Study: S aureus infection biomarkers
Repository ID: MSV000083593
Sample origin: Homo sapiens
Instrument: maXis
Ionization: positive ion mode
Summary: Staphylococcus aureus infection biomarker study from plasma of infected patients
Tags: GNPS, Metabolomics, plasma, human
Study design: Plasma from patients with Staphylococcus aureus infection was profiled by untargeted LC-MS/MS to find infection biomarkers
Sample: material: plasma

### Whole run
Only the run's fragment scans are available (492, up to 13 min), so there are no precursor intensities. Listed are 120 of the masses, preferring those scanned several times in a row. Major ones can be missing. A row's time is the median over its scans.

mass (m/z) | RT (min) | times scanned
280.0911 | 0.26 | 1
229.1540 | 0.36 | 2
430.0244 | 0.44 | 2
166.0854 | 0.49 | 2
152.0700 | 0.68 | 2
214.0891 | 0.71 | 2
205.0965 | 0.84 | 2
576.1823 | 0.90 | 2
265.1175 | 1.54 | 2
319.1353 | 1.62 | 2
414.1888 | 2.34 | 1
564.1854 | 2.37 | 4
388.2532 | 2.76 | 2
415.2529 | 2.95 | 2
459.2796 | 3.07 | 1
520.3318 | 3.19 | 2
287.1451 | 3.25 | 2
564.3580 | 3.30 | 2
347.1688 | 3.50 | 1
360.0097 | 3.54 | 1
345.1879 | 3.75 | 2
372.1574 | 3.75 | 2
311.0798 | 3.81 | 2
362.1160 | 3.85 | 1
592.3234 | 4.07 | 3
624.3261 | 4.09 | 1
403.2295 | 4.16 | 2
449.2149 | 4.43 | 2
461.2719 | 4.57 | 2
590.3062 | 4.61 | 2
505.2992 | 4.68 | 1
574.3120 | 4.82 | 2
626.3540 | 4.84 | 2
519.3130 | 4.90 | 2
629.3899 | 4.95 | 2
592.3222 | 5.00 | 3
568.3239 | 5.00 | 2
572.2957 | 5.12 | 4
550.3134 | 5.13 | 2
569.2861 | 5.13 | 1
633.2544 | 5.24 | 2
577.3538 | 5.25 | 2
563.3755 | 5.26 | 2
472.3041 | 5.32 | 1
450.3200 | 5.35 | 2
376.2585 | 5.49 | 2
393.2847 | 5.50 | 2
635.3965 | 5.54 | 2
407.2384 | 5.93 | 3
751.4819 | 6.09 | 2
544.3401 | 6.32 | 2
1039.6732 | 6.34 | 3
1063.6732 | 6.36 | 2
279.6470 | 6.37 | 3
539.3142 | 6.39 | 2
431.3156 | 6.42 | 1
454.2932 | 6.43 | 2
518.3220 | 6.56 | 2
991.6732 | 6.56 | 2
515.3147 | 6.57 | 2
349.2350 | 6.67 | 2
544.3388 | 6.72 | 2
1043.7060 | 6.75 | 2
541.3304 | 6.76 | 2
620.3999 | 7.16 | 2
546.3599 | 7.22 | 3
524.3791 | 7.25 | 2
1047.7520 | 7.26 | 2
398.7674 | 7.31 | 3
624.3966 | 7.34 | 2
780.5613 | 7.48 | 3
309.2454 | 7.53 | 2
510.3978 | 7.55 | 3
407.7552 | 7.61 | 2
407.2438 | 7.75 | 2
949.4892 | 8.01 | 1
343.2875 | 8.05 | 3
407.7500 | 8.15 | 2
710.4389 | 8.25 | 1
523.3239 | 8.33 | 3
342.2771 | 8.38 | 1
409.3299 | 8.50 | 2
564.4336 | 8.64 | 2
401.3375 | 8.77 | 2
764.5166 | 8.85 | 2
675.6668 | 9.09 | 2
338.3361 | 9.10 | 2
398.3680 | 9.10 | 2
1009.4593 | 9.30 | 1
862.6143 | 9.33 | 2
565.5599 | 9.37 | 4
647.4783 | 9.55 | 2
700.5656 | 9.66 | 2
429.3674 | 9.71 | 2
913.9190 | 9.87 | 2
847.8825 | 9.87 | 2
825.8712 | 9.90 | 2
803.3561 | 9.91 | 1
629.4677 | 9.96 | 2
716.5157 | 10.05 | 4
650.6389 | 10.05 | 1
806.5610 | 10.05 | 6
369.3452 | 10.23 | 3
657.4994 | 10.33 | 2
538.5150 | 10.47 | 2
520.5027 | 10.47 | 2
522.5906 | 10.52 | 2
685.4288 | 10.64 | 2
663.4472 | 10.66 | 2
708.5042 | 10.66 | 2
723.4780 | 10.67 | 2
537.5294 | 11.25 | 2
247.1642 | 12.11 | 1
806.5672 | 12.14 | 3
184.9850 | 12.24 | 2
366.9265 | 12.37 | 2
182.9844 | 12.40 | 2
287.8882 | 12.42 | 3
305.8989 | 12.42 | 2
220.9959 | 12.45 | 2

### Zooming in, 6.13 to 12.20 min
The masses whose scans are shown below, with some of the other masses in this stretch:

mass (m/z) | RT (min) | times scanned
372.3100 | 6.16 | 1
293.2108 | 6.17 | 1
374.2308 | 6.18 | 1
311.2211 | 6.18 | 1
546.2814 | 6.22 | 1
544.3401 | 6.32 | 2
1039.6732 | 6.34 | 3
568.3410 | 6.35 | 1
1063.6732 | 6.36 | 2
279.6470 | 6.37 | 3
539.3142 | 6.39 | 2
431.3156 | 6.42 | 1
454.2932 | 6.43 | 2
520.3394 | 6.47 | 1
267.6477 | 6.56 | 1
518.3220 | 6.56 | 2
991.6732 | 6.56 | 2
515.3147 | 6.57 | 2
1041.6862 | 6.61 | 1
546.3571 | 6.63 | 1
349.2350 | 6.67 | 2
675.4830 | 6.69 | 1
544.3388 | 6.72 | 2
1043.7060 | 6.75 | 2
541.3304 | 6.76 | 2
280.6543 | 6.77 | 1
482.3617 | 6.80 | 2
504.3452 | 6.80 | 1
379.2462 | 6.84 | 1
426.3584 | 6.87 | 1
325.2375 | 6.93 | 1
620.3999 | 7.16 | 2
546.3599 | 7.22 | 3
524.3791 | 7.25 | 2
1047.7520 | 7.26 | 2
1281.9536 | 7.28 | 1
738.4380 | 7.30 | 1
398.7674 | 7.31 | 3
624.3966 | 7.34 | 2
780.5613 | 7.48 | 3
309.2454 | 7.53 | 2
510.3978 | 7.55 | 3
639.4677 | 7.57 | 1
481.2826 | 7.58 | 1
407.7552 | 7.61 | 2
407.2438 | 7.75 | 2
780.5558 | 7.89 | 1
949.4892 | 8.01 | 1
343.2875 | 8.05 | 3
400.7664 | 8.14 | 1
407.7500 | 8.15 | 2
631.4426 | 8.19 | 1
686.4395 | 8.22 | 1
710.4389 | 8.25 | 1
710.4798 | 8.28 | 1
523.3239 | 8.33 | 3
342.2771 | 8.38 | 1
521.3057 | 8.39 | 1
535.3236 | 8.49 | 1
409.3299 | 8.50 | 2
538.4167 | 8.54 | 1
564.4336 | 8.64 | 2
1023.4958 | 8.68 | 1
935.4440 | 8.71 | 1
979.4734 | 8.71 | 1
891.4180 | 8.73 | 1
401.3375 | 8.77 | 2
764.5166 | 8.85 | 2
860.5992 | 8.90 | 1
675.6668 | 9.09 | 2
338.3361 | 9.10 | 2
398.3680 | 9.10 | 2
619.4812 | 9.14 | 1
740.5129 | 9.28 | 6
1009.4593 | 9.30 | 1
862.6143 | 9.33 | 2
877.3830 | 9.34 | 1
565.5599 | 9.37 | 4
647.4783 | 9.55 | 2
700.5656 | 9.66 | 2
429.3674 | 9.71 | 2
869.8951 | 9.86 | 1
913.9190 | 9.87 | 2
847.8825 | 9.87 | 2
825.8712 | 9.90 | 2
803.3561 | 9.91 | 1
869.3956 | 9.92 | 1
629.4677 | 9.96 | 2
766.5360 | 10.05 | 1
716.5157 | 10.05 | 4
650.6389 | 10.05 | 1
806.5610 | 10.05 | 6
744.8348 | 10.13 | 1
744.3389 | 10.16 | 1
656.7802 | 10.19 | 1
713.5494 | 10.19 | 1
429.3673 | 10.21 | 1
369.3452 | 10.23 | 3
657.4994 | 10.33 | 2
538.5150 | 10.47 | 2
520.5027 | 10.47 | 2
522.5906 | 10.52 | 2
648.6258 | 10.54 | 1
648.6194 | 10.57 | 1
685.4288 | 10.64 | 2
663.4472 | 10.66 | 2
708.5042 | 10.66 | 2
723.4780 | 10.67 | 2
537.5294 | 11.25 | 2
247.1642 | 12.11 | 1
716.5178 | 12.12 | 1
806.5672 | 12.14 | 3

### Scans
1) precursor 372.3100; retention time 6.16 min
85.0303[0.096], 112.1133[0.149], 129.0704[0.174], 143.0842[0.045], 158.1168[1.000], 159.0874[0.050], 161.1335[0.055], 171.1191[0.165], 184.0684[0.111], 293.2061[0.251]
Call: The ion is C21H42NO4+. (p = 0.95).
Assigned peaks:
  112.1133 C7H14N+
  129.0704 C10H9+
  143.0842 C11H11+
  158.1168 C8H16NO2+
  161.1335 C12H17+

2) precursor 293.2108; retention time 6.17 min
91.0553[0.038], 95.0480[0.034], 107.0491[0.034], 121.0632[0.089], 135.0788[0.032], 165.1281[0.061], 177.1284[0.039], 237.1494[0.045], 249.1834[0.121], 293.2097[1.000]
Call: Ion formula probably C18H29O3+. (p = 0.81).
Assigned peaks:
  91.0553 C7H7+
  95.0480 C6H7O+
  107.0491 C7H7O+
  121.0632 C8H9O+
  135.0788 C9H11O+
  165.1281 C11H17O+
  177.1284 C12H17O+
  237.1494 C14H21O3+ (C4H8 lost)
  249.1834 C16H25O2+ (C2H4O lost)
  293.2097 precursor

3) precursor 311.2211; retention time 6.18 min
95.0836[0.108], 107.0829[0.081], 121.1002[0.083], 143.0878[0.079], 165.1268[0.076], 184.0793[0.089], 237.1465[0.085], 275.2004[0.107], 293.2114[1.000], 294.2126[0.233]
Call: Ion C18H31O4+, likely [M+H]+ of C18H30O4; structure open. (p = 0.74).
Assigned peaks:
  95.0836 C7H11+
  121.1002 C9H13+
  165.1268 C11H17O+
  237.1465 C14H21O3+ (C4H10O lost)
  275.2004 C18H27O2+ (2 H2O lost)
  293.2114 C18H29O3+ (H2O lost)

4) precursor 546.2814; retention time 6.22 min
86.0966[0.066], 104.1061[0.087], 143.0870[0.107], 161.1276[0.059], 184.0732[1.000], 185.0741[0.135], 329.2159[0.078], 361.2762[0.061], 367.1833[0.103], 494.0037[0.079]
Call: Ion C26H45NO9P+, likely [M+H]+ of C26H44NO9P; structure open. (p = 0.90). Class: Glycerophospholipids. A better scan would help confirm this.
Assigned peaks:
  86.0966 C5H12N+
  104.1061 C5H14NO+
  361.2762 C23H37O3+

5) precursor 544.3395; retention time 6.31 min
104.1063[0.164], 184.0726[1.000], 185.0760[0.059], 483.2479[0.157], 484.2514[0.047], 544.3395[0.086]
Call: Probably LPC 20:4, C28H50NO7P, as [M+H]+. (p = 0.88).
Assigned peaks:
  104.1063 C5H14NO+
  544.3395 precursor

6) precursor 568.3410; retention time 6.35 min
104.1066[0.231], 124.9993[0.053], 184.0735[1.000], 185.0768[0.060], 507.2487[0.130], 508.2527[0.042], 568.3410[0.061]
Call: Probably LPC 22:6, C30H50NO7P, as [M+H]+. (p = 0.85).
Assigned peaks:
  104.1066 C5H14NO+
  124.9993 C2H6O4P+
  568.3410 precursor

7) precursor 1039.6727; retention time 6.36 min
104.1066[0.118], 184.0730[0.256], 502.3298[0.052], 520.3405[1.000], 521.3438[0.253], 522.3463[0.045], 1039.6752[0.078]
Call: Ion formula probably C52H101N2O14P2+. Much of the strong signal is not assigned to this ion.

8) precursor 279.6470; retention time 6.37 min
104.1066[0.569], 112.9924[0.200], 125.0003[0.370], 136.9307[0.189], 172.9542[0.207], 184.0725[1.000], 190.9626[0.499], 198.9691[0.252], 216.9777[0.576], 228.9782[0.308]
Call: No formula scored well. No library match.

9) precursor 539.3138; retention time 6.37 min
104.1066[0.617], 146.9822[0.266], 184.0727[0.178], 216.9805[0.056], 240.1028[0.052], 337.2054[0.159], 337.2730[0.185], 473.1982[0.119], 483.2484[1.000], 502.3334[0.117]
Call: Ion formula probably C27H48NaO9+. This ion alone may not settle the call. Much of the strong signal is not assigned to this ion.

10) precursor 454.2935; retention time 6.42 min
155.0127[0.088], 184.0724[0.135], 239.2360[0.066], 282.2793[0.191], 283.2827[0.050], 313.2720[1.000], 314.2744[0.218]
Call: The ion is C21H45NO7P+. (p = 1.00). Class: Glycerophospholipids.
Assigned peaks:
  239.2360 C16H31O+
  282.2793 C18H36NO+
  313.2720 C19H37O3+

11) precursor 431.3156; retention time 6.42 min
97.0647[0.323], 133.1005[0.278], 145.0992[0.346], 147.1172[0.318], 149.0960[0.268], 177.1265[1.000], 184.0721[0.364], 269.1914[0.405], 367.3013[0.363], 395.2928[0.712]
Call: Level 3: C27H42O4 | [M+H]+ | CC(CCCC(C)C1CCC2C3C(O)C=C4CC(=O)CCC4(C)C3CCC12C)C(=O)O or isomer.
Assigned peaks:
  97.0647 C6H9O+
  133.1005 C10H13+
  145.0992 C11H13+
  147.1172 C11H15+
  149.0960 C10H13O+
  177.1265 C12H17O+
  269.1914 C19H25O+
  367.3013 C26H39O+ (CH2O2 + H2O lost)
  395.2928 C27H39O2+ (2 H2O lost)

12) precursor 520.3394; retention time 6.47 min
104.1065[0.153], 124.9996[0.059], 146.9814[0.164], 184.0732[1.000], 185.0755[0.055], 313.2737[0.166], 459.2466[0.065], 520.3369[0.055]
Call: A weak lead: LPC 18:2, C26H50NO7P, [M+H]+. (p = 0.54).
Assigned peaks:
  104.1065 C5H14NO+
  124.9996 C2H6O4P+
  313.2737 C19H37O3+
  520.3369 precursor

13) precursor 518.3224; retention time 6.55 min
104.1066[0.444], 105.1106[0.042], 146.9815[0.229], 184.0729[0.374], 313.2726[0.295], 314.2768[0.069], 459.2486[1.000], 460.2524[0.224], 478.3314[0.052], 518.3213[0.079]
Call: Tentative: LPC 16:0 (C24H50NO7P, [M+Na]+). Belongs to lysophosphatidylcholine.
Assigned peaks:
  104.1066 C5H14NO+
  146.9815 C2H5NaO4P+
  313.2726 C19H37O3+
  459.2486 C21H41NaO7P+ (C3H9N lost)
  518.3213 precursor

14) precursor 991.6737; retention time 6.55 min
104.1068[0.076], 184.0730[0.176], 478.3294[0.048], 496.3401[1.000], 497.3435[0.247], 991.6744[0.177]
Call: Appears at about the same time as scan 13, and the two masses fit one molecule, C24H50NO7P, as [M+Na]+ there and [2M+H]+ here. That would make the ion C48H101N2O14P2+.
Assigned peaks:
  104.1068 C5H14NO+
  991.6744 precursor

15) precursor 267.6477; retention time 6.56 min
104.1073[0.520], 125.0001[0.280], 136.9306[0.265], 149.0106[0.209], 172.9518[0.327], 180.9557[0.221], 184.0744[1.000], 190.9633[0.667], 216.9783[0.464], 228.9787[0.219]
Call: No formula scored well. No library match.

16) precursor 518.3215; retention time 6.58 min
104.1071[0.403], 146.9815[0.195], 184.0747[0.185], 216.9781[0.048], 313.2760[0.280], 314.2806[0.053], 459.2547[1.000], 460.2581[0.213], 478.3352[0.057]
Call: The ion is C24H50NNaO7P+.

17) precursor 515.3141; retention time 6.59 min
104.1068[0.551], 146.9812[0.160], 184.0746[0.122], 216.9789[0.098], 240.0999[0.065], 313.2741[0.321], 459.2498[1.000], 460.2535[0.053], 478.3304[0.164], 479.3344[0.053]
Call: Neutral losses: C4H8 to 459.2498. By mass alone: 104.1068 C5H14NO+. No formula scored well. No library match.

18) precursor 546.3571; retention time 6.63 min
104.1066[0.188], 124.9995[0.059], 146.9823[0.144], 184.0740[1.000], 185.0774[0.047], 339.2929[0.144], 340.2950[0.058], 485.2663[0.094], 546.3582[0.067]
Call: Probably LPC 20:3, C28H52NO7P, as [M+H]+. (p = 0.72).
Assigned peaks:
  104.1066 C5H14NO+
  124.9995 C2H6O4P+
  146.9823 C4H4O4P+
  546.3582 precursor

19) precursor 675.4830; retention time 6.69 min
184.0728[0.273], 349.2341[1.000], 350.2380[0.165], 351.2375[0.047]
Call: Ion formula probably C38H68NaO8+. (p = 0.64)

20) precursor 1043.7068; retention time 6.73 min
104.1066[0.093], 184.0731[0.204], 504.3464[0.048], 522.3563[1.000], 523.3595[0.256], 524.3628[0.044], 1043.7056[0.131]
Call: The ion is C52H105N2O14P2+. Much of the strong signal is not assigned to this ion.

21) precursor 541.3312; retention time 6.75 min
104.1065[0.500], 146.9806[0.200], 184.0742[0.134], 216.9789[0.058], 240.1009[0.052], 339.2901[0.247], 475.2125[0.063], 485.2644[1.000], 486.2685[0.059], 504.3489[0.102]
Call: Neutral losses: C4H8 to 485.2644. By mass alone: 104.1065 C5H14NO+. No formula scored well. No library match.

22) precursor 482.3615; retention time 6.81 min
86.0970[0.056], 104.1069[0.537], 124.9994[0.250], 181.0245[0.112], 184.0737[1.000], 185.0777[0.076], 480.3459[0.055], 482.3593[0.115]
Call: Tentative: LPC O-16:0 (C24H52NO6P, [M+H]+). (ether lysophosphatidylcholine).
Assigned peaks:
  86.0970 C5H12N+
  104.1069 C5H14NO+
  124.9994 C2H6O4P+
  482.3593 precursor

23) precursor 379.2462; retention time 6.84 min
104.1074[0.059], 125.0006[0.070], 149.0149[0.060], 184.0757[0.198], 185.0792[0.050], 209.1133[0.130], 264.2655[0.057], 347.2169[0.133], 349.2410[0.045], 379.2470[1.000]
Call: Neutral losses: CH4O to 347.2169. By mass alone: 104.1074 C5H14NO+. No formula scored well. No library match.

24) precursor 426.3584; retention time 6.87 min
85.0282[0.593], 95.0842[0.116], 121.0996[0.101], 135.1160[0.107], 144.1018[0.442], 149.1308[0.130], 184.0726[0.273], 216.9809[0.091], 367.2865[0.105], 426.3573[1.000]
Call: acylcarnitine; CAR 18:1; C25H47NO4; [M+H]+.
Assigned peaks:
  85.0282 C4H5O2+
  95.0842 C7H11+
  121.0996 C9H13+
  135.1160 C10H15+
  144.1018 C7H14NO2+
  149.1308 C11H17+
  367.2865 C22H39O4+ (C3H9N lost)
  426.3573 precursor

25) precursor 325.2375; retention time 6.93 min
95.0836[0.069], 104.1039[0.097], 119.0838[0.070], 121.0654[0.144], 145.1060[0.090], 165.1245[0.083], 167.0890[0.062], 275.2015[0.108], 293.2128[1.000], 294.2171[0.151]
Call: Ion formula probably C19H33O4+. (p = 0.77).
Assigned peaks:
  95.0836 C7H11+
  119.0838 C9H11+
  121.0654 C8H9O+
  275.2015 C18H27O2+
  293.2128 C18H29O3+ (CH4O lost)

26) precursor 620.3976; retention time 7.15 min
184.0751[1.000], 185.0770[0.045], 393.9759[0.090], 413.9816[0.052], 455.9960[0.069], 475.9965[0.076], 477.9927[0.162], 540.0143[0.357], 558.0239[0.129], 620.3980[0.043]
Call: Ion formula probably C31H59NO9P+.

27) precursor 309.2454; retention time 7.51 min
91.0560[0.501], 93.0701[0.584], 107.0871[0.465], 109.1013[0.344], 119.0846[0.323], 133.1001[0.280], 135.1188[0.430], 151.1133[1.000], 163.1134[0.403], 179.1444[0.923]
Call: By mass alone: 109.1013 C8H13+, 93.0701 C7H9+. No formula scored well. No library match.

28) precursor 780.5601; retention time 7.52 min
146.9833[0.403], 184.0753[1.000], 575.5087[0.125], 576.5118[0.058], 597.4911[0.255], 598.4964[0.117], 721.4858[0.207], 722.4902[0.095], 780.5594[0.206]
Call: A weak lead: PC 36:5, C44H78NO8P, [M+H]+. (p = 0.58).
Assigned peaks:
  146.9833 C4H4O4P+
  597.4911 C39H65O4+
  780.5594 precursor

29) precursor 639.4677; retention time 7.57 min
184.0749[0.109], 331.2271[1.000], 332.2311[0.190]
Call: Ranked ion formulas (unconfirmed): C32H68N2O8P+, score 0.10. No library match.

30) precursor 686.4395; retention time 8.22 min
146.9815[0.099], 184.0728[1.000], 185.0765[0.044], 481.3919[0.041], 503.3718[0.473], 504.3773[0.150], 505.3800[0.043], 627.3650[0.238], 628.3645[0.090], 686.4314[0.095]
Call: The ion is C34H66NNaO9P+. (p = 0.97).
Assigned peaks:
  146.9815 C2H5NaO4P+
  627.3650 C31H57NaO9P+ (C3H9N lost)
  686.4314 precursor

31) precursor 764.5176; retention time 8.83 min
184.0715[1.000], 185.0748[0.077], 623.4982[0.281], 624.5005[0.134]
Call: The ion is C43H75NO8P+. (p = 0.99) Class: Glycerophospholipids.

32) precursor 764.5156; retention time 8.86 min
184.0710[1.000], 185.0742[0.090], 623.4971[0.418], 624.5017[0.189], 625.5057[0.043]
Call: The ion is C43H75NO8P+. (p = 0.99) Class: Glycerophospholipids.

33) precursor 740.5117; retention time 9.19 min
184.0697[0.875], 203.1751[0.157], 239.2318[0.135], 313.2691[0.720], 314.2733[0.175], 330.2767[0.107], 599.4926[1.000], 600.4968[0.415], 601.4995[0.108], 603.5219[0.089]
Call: The ion is C41H75NO8P+. (p = 1.00). Class: Glycerophospholipids.
Assigned peaks:
  313.2691 C19H37O3+
  330.2767 C22H36NO+

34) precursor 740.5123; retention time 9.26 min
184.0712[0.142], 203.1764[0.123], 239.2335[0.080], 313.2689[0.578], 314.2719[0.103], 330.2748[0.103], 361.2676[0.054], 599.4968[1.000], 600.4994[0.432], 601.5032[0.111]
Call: The ion is C41H75NO8P+. (p = 1.00). Class: Glycerophospholipids.
Assigned peaks:
  203.1764 C15H23+
  239.2335 C16H31O+

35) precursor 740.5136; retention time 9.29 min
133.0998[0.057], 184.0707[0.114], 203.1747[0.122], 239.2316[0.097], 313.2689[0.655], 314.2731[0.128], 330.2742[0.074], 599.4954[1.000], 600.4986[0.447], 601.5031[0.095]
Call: The ion is C41H75NO8P+. (p = 1.00). Class: Glycerophospholipids.
Assigned peaks:
  133.0998 C10H13+

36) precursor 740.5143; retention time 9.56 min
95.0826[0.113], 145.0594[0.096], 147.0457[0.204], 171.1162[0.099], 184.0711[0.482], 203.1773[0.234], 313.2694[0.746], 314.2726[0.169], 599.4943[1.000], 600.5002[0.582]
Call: The ion is C41H75NO8P+. (p = 1.00). Class: Glycerophospholipids.
Assigned peaks:
  171.1162 C13H15+
  203.1773 C15H23+
  313.2694 C19H37O3+

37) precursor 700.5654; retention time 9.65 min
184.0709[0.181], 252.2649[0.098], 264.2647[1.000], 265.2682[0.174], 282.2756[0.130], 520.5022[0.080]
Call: Level 3: C40H77NO8 | [M+H]+ | HexCer 18:1;O2/16:0 or isomer.
Assigned peaks:
  252.2649 C17H34N+
  264.2647 C18H34N+
  282.2756 C18H36NO+

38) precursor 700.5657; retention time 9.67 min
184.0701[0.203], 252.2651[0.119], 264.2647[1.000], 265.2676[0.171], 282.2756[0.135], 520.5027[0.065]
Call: [M+H]+ of C40H77NO8. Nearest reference: HexCer 18:1;O2/16:0; the fit is partial. (hexosylceramide).
Assigned peaks:
  252.2651 C17H34N+
  264.2647 C18H34N+
  282.2756 C18H36NO+

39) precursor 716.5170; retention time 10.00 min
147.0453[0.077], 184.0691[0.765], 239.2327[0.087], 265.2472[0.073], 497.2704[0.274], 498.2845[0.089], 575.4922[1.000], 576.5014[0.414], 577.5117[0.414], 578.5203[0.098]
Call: The ion is C39H75NO8P+. (p = 1.00) Class: Glycerophospholipids.

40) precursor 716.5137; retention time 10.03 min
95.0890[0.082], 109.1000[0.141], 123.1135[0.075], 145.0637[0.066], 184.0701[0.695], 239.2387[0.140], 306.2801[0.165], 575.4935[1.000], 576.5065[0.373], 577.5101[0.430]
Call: The ion is C39H75NO8P+. (p = 0.99). Class: Glycerophospholipids.
Assigned peaks:
  109.1000 C8H13+
  145.0637 C10H9O+
  306.2801 C20H36NO+
  576.5065 C33H71NO4P+

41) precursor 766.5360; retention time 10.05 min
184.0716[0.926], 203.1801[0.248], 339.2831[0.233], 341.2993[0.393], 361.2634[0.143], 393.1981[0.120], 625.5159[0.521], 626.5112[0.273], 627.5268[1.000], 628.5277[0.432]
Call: The ion is C43H77NO8P+. (p = 0.98).
Assigned peaks:
  203.1801 C15H23+
  625.5159 C41H69O4+

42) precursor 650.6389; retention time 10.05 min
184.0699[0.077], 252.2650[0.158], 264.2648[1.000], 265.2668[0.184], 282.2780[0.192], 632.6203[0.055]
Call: Level 3: Cer 18:1;O2/24:0 | C42H83NO3 | [M+H]+.
Assigned peaks:
  252.2650 C17H34N+
  264.2648 C18H34N+
  282.2780 C18H36NO+

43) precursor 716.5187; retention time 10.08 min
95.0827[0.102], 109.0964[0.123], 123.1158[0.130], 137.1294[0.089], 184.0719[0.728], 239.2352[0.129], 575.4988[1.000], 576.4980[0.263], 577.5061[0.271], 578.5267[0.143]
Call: The ion is C39H75NO8P+. (p = 1.00).
Assigned peaks:
  123.1158 C9H15+
  239.2352 C16H31O+
  575.4988 C37H67O4+
  576.4980 C36H66NO4+

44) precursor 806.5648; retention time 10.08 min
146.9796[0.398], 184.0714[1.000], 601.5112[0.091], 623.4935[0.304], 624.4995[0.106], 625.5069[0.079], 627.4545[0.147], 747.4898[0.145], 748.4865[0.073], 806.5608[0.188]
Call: Ion C46H81NO8P+, likely [M+H]+ of C46H80NO8P; structure open. (p = 0.92). Class: Glycerophospholipids.
Assigned peaks:
  747.4898 C43H72O8P+ (C3H9N lost)
  748.4865 C42H71NO8P+ (C4H10 lost)
  806.5608 precursor

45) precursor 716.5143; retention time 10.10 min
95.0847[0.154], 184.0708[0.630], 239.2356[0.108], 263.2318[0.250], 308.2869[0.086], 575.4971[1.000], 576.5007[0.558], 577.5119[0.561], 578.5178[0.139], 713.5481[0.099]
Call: The ion is C39H75NO8P+. (p = 1.00). Class: Glycerophospholipids.
Assigned peaks:
  95.0847 C7H11+
  239.2356 C16H31O+
  575.4971 C37H67O4+

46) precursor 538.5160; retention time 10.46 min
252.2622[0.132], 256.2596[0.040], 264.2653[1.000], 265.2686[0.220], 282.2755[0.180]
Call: Lipid: Cer 18:1;O2/16:0 (C34H67NO3, [M+H]+). Double-bond positions are not determined.
Assigned peaks:
  264.2653 C18H34N+
  282.2755 C18H36NO+

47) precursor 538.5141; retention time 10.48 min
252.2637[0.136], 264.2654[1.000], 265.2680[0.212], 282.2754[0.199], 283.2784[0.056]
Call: [M+H]+ of Cer 18:1;O2/16:0, C34H67NO3; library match, given at the level the spectrum supports.
Assigned peaks:
  264.2654 C18H34N+
  282.2754 C18H36NO+

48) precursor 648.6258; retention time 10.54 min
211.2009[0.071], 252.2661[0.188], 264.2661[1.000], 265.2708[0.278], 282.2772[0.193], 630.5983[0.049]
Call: [M+H]+ of Cer 18:1;O2/24:1, C42H81NO3 (rule-based lipid annotation).
Assigned peaks:
  252.2661 C17H34N+
  264.2661 C18H34N+
  282.2772 C18H36NO+

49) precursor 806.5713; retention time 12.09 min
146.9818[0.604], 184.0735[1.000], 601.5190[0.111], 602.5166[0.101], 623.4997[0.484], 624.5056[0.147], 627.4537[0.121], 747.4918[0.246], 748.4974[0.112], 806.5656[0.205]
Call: Ion C46H81NO8P+, likely [M+H]+ of C46H80NO8P; structure open. (p = 0.91). Class: Glycerophospholipids.
Assigned peaks:
  601.5190 C39H69O4+
  747.4918 C43H72O8P+ (C3H9N lost)
  806.5656 precursor

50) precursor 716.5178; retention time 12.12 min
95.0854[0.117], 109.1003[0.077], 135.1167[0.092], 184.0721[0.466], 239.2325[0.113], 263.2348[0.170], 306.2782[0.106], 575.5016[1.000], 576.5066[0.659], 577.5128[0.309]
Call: The ion is C39H75NO8P+. (p = 1.00). Class: Glycerophospholipids.
Assigned peaks:
  95.0854 C7H11+
  109.1003 C8H13+
  135.1167 C10H15+
  263.2348 C18H31O+
  306.2782 C20H36NO+
  575.5016 C37H67O4+
  576.5066 C33H71NO4P+

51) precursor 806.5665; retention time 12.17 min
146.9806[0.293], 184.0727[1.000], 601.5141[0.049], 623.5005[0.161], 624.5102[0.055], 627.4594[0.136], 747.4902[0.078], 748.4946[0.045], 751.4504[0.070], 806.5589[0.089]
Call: Ion C46H81NO8P+, likely [M+H]+ of C46H80NO8P; structure open. (p = 0.93). Class: Glycerophospholipids.
Assigned peaks:
  747.4902 C43H72O8P+ (C3H9N lost)
  748.4946 C42H71NO8P+ (C4H10 lost)

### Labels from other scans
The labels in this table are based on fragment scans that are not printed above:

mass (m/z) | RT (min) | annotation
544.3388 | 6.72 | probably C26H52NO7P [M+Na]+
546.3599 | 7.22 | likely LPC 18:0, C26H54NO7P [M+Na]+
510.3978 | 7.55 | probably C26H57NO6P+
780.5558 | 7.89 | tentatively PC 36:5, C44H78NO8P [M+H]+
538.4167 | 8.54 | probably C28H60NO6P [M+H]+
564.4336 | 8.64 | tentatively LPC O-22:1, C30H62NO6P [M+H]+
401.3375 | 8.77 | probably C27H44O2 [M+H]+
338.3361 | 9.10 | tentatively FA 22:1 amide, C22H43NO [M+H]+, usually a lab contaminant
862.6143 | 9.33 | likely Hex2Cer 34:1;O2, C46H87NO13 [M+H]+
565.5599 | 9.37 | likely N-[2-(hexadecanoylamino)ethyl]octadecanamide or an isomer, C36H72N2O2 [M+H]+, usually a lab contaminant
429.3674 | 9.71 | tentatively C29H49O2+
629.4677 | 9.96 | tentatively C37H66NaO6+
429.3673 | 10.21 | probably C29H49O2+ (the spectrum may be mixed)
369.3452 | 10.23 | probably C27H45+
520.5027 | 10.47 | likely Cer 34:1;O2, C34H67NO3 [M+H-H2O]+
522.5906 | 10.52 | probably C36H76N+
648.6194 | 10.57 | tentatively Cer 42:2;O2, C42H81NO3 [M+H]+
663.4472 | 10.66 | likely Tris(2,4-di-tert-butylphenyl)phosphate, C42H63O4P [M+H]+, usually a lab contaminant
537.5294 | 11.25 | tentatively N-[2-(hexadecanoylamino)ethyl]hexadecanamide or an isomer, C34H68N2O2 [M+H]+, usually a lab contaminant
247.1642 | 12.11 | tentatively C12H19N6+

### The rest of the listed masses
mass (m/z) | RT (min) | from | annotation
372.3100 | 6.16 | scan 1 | C21H42NO4+
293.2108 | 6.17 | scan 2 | tentatively C18H29O3+
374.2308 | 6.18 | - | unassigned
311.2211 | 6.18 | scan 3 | probably C18H30O4 [M+H]+
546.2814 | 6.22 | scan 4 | probably C26H44NO9P [M+H]+
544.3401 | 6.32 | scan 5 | likely LPC 20:4, C28H50NO7P [M+H]+
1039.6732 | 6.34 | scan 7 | tentatively C52H101N2O14P2+ (the spectrum may be mixed)
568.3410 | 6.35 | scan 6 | likely LPC 22:6, C30H50NO7P [M+H]+
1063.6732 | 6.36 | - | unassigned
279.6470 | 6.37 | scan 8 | unassigned
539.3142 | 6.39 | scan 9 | tentatively C27H48NaO9+ (the spectrum may be mixed)
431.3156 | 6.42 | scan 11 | tentatively CC(CCCC(C)C1CCC2C3C(O)C=C4CC(=O)CCC4(C)C3CCC12C)C(=O)O or an isomer, C27H42O4 [M+H]+
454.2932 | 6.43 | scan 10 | C21H45NO7P+
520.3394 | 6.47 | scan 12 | tentatively LPC 18:2, C26H50NO7P [M+H]+
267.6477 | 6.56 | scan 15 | unassigned
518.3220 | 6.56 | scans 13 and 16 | tentatively LPC 16:0 or an isomer, C24H50NO7P [M+Na]+
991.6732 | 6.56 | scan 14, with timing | probably [2M+H]+ of the molecule that gives 518.3220 (tentatively LPC 16:0 or an isomer)
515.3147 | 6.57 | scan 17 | unassigned
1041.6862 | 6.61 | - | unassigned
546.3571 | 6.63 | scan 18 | likely LPC 20:3, C28H52NO7P [M+H]+
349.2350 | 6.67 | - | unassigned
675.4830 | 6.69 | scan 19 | tentatively C38H68NaO8+
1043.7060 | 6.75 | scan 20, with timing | probably [2M+H]+ of the molecule that gives 544.3388 (C26H52NO7P)
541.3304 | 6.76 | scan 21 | unassigned
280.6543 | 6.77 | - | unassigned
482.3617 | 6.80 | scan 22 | tentatively LPC O-16:0 or an isomer, C24H52NO6P [M+H]+
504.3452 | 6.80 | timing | probably [M+Na]+ of the molecule that gives 482.3617 (tentatively LPC O-16:0 or an isomer)
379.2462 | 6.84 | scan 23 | unassigned
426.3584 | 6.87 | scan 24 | CAR 18:1, C25H47NO4 [M+H]+
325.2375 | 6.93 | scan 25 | tentatively C19H33O4+
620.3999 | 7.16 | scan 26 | tentatively C31H59NO9P+
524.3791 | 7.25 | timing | probably [M+H]+ of the molecule that gives 546.3599 (likely LPC 18:0)
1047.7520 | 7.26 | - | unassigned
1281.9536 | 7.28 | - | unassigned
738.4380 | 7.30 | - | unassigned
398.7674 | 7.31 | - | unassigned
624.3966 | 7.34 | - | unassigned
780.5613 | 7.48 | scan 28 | tentatively PC 36:5, C44H78NO8P [M+H]+
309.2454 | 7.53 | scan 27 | unassigned
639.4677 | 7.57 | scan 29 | unassigned
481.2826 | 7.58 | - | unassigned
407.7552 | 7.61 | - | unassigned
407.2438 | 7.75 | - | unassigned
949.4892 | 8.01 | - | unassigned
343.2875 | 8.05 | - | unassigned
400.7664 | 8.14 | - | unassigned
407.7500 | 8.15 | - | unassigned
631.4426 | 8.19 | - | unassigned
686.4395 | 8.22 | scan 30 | C34H66NNaO9P+
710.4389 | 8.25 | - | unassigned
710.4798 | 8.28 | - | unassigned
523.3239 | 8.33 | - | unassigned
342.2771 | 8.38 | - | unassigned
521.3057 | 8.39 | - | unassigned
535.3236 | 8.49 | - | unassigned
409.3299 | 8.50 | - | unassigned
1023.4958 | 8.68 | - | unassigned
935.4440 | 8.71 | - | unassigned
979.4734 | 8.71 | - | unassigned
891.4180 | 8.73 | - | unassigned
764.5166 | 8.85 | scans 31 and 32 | C43H75NO8P+
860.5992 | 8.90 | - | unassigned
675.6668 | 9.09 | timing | probably [2M+H]+ of the molecule that gives 338.3361 (tentatively FA 22:1 amide), usually a lab contaminant
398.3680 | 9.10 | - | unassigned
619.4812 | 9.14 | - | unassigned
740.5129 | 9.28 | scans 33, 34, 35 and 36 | C41H75NO8P+
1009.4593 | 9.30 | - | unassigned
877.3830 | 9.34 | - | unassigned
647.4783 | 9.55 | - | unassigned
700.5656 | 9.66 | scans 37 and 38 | tentatively HexCer 18:1;O2/16:0 or an isomer, C40H77NO8 [M+H]+
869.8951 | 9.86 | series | likely an ethoxylated polymer, in a series with steps of C2H4O
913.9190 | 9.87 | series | likely an ethoxylated polymer, in a series with steps of C2H4O
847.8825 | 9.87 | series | likely an ethoxylated polymer, in a series with steps of C2H4O
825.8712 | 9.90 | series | likely an ethoxylated polymer, in a series with steps of C2H4O
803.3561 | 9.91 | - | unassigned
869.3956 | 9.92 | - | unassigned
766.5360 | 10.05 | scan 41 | C43H77NO8P+
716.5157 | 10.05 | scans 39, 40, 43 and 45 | C39H75NO8P+
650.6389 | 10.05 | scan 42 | Cer 18:1;O2/24:0, C42H83NO3 [M+H]+
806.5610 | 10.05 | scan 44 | probably C46H80NO8P [M+H]+
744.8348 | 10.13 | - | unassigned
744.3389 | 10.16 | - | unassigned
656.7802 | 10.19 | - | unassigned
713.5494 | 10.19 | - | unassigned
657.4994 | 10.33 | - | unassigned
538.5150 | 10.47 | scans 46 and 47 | Cer 18:1;O2/16:0, C34H67NO3 [M+H]+
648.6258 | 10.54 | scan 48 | Cer 18:1;O2/24:1, C42H81NO3 [M+H]+
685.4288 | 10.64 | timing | probably [M+Na]+ of the molecule that gives 663.4472 (likely Tris(2,4-di-tert-butylphenyl)phosphate), usually a lab contaminant
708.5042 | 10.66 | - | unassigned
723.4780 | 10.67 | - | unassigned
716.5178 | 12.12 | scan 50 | C39H75NO8P+
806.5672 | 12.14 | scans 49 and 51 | probably C46H80NO8P [M+H]+

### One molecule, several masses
- At 6.56 min, 2 masses probably come from one molecule, tentatively LPC 16:0 or an isomer (C24H50NO7P): 518.3220 [M+Na]+ and 991.6732 [2M+H]+.
- At 6.72 min, 2 masses probably come from one molecule, C26H52NO7P: 544.3388 [M+Na]+ and 1043.7060 [2M+H]+.
- At 6.80 min, 2 masses probably come from one molecule, tentatively LPC O-16:0 or an isomer (C24H52NO6P): 482.3617 [M+H]+ and 504.3452 [M+Na]+.
- At 7.22 min, 2 masses probably come from one molecule, likely LPC 18:0 (C26H54NO7P): 546.3599 [M+Na]+ and 524.3791 [M+H]+.
- At 9.10 min, 2 masses probably come from one molecule, tentatively FA 22:1 amide (C22H43NO), usually a lab contaminant: 338.3361 [M+H]+ and 675.6668 [2M+H]+.
- At 10.66 min, 2 masses probably come from one molecule, likely Tris(2,4-di-tert-butylphenyl)phosphate (C42H63O4P), usually a lab contaminant: 663.4472 [M+H]+ and 685.4288 [M+Na]+.